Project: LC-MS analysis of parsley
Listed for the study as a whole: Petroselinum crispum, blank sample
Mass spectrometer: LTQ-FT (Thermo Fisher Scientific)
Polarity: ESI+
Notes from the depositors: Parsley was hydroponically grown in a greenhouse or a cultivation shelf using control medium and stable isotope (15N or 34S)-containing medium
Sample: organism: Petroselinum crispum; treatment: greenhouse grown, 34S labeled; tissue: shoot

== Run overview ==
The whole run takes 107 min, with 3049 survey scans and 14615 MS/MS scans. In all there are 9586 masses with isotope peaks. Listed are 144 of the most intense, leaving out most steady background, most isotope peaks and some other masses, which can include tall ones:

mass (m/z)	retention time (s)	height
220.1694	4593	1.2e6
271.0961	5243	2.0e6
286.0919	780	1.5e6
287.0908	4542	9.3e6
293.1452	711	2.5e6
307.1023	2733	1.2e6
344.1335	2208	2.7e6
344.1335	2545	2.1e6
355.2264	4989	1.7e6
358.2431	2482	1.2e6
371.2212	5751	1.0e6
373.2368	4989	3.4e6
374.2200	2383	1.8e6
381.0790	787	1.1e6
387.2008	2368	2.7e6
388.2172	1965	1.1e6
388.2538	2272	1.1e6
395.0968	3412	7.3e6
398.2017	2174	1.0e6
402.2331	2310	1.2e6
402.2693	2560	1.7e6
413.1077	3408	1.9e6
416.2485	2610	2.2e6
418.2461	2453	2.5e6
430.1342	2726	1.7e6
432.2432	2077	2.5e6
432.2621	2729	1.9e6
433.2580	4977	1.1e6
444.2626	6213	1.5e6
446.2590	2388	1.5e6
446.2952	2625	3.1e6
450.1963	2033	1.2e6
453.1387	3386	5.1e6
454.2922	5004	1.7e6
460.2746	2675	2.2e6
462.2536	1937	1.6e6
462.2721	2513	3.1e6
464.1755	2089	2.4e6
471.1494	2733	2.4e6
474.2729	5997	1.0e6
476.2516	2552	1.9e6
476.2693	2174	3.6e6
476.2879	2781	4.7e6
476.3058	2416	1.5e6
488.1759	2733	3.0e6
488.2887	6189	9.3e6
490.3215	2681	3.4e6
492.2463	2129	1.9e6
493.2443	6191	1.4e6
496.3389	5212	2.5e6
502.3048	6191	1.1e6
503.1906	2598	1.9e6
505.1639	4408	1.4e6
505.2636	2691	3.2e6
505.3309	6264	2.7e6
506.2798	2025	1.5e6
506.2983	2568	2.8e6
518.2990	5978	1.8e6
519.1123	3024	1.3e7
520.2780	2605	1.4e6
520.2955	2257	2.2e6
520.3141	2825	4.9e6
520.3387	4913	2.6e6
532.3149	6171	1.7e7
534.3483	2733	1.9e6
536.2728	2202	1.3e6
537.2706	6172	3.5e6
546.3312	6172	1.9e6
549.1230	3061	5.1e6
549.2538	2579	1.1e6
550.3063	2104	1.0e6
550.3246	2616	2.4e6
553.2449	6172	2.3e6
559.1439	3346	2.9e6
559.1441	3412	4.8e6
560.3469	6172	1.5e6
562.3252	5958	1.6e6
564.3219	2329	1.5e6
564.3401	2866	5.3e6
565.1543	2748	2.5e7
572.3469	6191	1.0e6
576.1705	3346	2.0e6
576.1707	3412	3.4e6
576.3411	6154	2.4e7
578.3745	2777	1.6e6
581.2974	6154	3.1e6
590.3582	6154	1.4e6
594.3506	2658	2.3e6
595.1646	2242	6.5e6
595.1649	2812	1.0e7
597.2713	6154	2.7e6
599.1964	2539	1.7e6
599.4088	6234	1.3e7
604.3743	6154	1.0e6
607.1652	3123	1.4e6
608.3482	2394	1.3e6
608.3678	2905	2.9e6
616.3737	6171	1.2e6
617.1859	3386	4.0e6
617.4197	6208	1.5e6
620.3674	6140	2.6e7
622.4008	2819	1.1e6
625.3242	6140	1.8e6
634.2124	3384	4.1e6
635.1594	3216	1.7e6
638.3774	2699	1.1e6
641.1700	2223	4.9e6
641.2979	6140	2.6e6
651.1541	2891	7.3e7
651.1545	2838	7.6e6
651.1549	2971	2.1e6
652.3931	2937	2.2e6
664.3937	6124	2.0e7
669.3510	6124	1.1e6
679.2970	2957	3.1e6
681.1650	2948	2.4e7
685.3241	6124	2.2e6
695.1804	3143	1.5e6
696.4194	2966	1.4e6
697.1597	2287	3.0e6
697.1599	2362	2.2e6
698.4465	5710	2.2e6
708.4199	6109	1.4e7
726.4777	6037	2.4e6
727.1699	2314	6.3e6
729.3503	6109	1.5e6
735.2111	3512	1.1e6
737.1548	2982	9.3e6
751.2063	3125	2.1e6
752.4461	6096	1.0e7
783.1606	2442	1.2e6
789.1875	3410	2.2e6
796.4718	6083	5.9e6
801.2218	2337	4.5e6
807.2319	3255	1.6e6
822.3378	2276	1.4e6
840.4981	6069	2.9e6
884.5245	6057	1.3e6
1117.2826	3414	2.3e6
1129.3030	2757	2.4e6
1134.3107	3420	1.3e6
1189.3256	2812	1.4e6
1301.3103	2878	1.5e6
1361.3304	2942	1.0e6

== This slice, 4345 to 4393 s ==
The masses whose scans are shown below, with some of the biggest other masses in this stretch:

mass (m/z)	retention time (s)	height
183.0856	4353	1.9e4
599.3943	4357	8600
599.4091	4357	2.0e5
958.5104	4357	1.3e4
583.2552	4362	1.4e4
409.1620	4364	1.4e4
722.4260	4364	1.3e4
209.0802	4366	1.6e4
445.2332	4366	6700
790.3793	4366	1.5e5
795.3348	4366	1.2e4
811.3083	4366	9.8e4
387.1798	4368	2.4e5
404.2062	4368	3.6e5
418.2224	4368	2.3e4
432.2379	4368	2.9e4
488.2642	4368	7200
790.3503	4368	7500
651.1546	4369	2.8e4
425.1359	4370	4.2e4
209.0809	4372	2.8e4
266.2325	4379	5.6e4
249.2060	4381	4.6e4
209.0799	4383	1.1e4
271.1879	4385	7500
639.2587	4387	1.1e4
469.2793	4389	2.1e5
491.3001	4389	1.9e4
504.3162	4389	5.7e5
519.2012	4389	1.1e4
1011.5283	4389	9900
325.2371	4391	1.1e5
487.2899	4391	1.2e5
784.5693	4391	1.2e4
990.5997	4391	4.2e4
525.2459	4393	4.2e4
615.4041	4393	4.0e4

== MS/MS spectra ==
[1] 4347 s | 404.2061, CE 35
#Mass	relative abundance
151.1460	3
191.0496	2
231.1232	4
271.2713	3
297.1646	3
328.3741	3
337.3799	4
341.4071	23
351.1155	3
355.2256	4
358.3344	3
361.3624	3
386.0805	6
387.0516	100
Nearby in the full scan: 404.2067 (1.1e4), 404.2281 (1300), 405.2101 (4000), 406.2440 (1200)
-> Composition C22H30NO6+; not identified further. A better scan would help confirm this. Some main peaks are unassigned, so the spectrum may be mixed.

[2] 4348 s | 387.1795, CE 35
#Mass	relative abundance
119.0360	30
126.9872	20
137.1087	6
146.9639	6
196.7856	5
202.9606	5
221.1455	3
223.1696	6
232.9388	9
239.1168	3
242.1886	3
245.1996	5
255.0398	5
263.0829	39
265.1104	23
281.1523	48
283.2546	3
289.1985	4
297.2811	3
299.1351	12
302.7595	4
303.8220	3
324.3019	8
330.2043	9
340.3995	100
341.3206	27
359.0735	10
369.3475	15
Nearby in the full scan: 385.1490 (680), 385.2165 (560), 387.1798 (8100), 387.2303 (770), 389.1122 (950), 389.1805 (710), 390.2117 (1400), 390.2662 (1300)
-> Ion formula probably C22H27O6+. Some main peaks are unassigned, so the spectrum may be mixed.

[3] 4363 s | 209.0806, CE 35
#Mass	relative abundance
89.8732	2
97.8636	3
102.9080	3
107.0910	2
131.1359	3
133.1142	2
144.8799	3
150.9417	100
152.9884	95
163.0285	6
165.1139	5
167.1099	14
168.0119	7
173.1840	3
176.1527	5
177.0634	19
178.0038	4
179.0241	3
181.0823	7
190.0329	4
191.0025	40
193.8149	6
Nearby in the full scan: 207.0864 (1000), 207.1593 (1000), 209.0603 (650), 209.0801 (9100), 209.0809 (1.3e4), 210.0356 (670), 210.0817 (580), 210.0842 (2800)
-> Ion formula probably C11H13O4+. A better scan would help confirm this. Some main peaks are unassigned, so the spectrum may be mixed.

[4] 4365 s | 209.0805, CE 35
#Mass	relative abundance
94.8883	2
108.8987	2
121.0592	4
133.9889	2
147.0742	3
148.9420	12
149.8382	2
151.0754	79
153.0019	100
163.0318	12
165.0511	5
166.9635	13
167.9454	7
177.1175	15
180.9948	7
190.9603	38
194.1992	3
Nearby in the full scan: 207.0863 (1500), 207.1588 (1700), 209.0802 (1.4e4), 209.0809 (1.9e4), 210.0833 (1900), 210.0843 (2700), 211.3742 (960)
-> Ion formula probably C11H13O4+. A better scan would help confirm this. Some main peaks are unassigned, so the spectrum may be mixed.

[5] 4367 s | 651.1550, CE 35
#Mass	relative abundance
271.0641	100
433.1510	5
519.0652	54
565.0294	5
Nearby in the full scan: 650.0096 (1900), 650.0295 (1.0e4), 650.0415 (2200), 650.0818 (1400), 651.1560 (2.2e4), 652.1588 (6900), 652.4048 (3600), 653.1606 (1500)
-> Composition C29H31O17+; not identified further. A better scan would help confirm this.

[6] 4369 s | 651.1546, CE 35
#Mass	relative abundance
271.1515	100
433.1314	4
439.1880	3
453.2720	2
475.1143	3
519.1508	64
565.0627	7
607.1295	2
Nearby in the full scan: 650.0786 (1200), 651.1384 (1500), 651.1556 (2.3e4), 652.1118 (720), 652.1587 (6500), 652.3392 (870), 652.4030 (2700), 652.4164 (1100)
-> Composition C29H31O17+; not identified further. A better scan would help confirm this.

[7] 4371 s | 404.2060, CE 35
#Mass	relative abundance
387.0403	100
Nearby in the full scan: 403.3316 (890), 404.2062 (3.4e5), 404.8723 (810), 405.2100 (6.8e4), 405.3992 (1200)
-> Ion formula probably C22H30NO6+. This ion alone may not settle the call. Some main peaks are unassigned, so the spectrum may be mixed.

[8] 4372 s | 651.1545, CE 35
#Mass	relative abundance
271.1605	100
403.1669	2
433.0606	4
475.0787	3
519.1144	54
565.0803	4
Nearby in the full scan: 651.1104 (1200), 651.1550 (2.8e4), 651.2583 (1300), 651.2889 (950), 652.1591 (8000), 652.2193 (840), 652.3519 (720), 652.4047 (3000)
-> Composition C29H31O17+; not identified further. A better scan would help confirm this. Some main peaks are unassigned, so the spectrum may be mixed.

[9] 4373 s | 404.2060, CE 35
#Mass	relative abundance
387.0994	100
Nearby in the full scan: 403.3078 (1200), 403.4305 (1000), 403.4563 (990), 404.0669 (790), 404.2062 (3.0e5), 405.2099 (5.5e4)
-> Ion formula probably C22H30NO6+. This ion alone may not settle the call. Some main peaks are unassigned, so the spectrum may be mixed.

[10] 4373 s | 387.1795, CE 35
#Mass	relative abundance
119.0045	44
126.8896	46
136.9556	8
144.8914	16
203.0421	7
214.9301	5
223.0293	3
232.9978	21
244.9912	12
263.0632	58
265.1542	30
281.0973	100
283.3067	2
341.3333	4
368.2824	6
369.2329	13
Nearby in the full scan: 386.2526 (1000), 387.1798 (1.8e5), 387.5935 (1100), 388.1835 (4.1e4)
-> Ion formula probably C22H27O6+. A better scan would help confirm this. Some main peaks are unassigned, so the spectrum may be mixed.

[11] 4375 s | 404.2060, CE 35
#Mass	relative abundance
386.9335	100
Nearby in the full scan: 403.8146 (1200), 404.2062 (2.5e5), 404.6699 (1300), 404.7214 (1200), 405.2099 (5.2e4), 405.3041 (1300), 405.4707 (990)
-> Ion formula probably C22H30NO6+. This ion alone may not settle the call. Some main peaks are unassigned, so the spectrum may be mixed.

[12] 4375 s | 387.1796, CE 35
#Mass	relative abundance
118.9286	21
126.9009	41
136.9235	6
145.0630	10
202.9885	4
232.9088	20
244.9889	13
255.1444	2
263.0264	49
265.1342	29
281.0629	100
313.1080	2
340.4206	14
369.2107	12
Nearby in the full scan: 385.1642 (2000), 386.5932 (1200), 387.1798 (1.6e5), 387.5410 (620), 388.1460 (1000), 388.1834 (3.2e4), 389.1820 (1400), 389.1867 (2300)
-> Ion formula probably C22H27O6+. A better scan would help confirm this. Some main peaks are unassigned, so the spectrum may be mixed.

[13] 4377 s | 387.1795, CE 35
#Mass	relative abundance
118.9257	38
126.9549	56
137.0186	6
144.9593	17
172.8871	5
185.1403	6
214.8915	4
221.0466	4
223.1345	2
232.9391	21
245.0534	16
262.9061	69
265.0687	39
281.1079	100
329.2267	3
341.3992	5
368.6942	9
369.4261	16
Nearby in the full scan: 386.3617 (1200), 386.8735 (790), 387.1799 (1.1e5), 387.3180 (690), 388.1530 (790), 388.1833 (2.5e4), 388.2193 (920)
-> Ion formula probably C22H27O6+. A better scan would help confirm this. Some main peaks are unassigned, so the spectrum may be mixed.

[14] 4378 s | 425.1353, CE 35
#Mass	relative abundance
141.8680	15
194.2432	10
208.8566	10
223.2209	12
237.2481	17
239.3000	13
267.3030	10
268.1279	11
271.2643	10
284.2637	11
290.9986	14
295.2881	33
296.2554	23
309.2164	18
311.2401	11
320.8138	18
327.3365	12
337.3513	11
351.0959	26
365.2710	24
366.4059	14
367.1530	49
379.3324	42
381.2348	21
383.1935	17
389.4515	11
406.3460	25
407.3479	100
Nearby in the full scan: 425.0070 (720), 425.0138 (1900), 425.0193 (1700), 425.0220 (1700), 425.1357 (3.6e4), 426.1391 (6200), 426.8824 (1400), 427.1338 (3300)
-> This mass peaks at the same time as that of scan 1, and the two masses fit one molecule, C22H26O6, as [M+NH4]+ there and [M+K]+ here. The ion is then C22H26KO6+.

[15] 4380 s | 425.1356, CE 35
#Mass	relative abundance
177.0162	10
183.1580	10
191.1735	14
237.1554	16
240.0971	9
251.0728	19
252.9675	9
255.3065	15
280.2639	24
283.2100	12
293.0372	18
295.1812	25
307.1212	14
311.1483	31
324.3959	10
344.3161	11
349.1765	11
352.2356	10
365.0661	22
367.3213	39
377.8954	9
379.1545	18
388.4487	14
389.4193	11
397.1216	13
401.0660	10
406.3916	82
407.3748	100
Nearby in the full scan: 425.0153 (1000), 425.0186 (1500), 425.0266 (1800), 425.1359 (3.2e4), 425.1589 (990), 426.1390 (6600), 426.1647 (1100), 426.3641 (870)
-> This mass peaks at the same time as that of scan 1, and together they fit one molecule, C22H26O6, as [M+NH4]+ there and [M+K]+ here. So this ion is probably C22H26KO6+.

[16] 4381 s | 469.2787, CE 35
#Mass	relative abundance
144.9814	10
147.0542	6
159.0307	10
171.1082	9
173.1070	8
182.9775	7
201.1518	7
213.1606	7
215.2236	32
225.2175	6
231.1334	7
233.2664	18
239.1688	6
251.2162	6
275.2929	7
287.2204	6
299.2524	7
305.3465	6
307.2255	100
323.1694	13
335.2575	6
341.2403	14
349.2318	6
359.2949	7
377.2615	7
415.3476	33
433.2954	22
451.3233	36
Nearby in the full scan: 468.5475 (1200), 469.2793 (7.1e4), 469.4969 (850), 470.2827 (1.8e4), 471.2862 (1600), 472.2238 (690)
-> Ion formula probably C25H41O8+. Some main peaks are unassigned, so the spectrum may be mixed.

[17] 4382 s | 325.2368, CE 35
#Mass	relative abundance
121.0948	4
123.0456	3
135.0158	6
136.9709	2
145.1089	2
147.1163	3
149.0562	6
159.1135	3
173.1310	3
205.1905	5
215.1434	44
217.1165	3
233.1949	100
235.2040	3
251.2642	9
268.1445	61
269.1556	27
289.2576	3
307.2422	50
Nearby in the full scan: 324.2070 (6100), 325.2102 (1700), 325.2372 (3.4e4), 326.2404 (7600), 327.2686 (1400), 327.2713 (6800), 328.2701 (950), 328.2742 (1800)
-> Composition C19H33O4+; not identified further. A better scan would help confirm this. Some main peaks are unassigned, so the spectrum may be mixed.

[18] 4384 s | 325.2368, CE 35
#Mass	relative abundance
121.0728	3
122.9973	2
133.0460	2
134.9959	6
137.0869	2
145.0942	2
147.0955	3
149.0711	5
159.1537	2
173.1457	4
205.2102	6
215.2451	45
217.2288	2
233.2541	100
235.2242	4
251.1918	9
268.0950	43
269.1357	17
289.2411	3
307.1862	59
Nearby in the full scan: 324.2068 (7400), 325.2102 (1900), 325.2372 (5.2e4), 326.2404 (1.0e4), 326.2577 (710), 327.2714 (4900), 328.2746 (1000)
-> Composition C19H33O4+; not identified further. A better scan would help confirm this. Some main peaks are unassigned, so the spectrum may be mixed.

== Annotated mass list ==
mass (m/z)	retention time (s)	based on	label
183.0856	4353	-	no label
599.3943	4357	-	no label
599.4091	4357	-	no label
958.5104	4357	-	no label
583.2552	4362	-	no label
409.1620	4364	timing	probably [M+Na]+ of the molecule that gives 404.2062 (C22H26O6)
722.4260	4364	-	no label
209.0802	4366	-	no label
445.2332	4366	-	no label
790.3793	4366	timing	probably [2M+NH4]+ of the molecule that gives 404.2062 (C22H26O6)
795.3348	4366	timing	probably [2M+Na]+ of the molecule that gives 404.2062 (C22H26O6)
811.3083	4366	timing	probably [2M+K]+ of the molecule that gives 404.2062 (C22H26O6)
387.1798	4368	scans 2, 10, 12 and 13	tentatively C22H27O6+ (the spectrum may be mixed)
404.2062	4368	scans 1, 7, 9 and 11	probably C22H30NO6+ (the spectrum may be mixed), which with 409.1620, 425.1359, 795.3348, 790.3793 and 811.3083 fits [M+NH4]+ of C22H26O6
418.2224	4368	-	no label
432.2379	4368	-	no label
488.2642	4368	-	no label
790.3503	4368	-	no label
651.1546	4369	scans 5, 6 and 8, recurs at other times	probably C29H31O17+ (perhaps background, or a peak's tail)
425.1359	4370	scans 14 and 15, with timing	probably [M+K]+ of the molecule that gives 404.2062 (C22H26O6)
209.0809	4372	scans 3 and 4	tentatively C11H13O4+ (the spectrum may be mixed)
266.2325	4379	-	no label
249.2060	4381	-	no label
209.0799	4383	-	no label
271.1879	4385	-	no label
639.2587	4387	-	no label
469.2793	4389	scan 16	tentatively C25H41O8+ (the spectrum may be mixed)
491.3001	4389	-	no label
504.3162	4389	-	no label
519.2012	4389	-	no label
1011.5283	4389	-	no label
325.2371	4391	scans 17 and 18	probably C19H33O4+ (the spectrum may be mixed)
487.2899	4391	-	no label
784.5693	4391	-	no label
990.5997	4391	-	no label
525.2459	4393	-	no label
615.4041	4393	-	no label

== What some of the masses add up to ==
- At 4368 s, 6 masses probably come from one molecule, C22H26O6: 404.2062 [M+NH4]+, 409.1620 [M+Na]+, 425.1359 [M+K]+, 795.3348 [2M+Na]+, 790.3793 [2M+NH4]+ and 811.3083 [2M+K]+.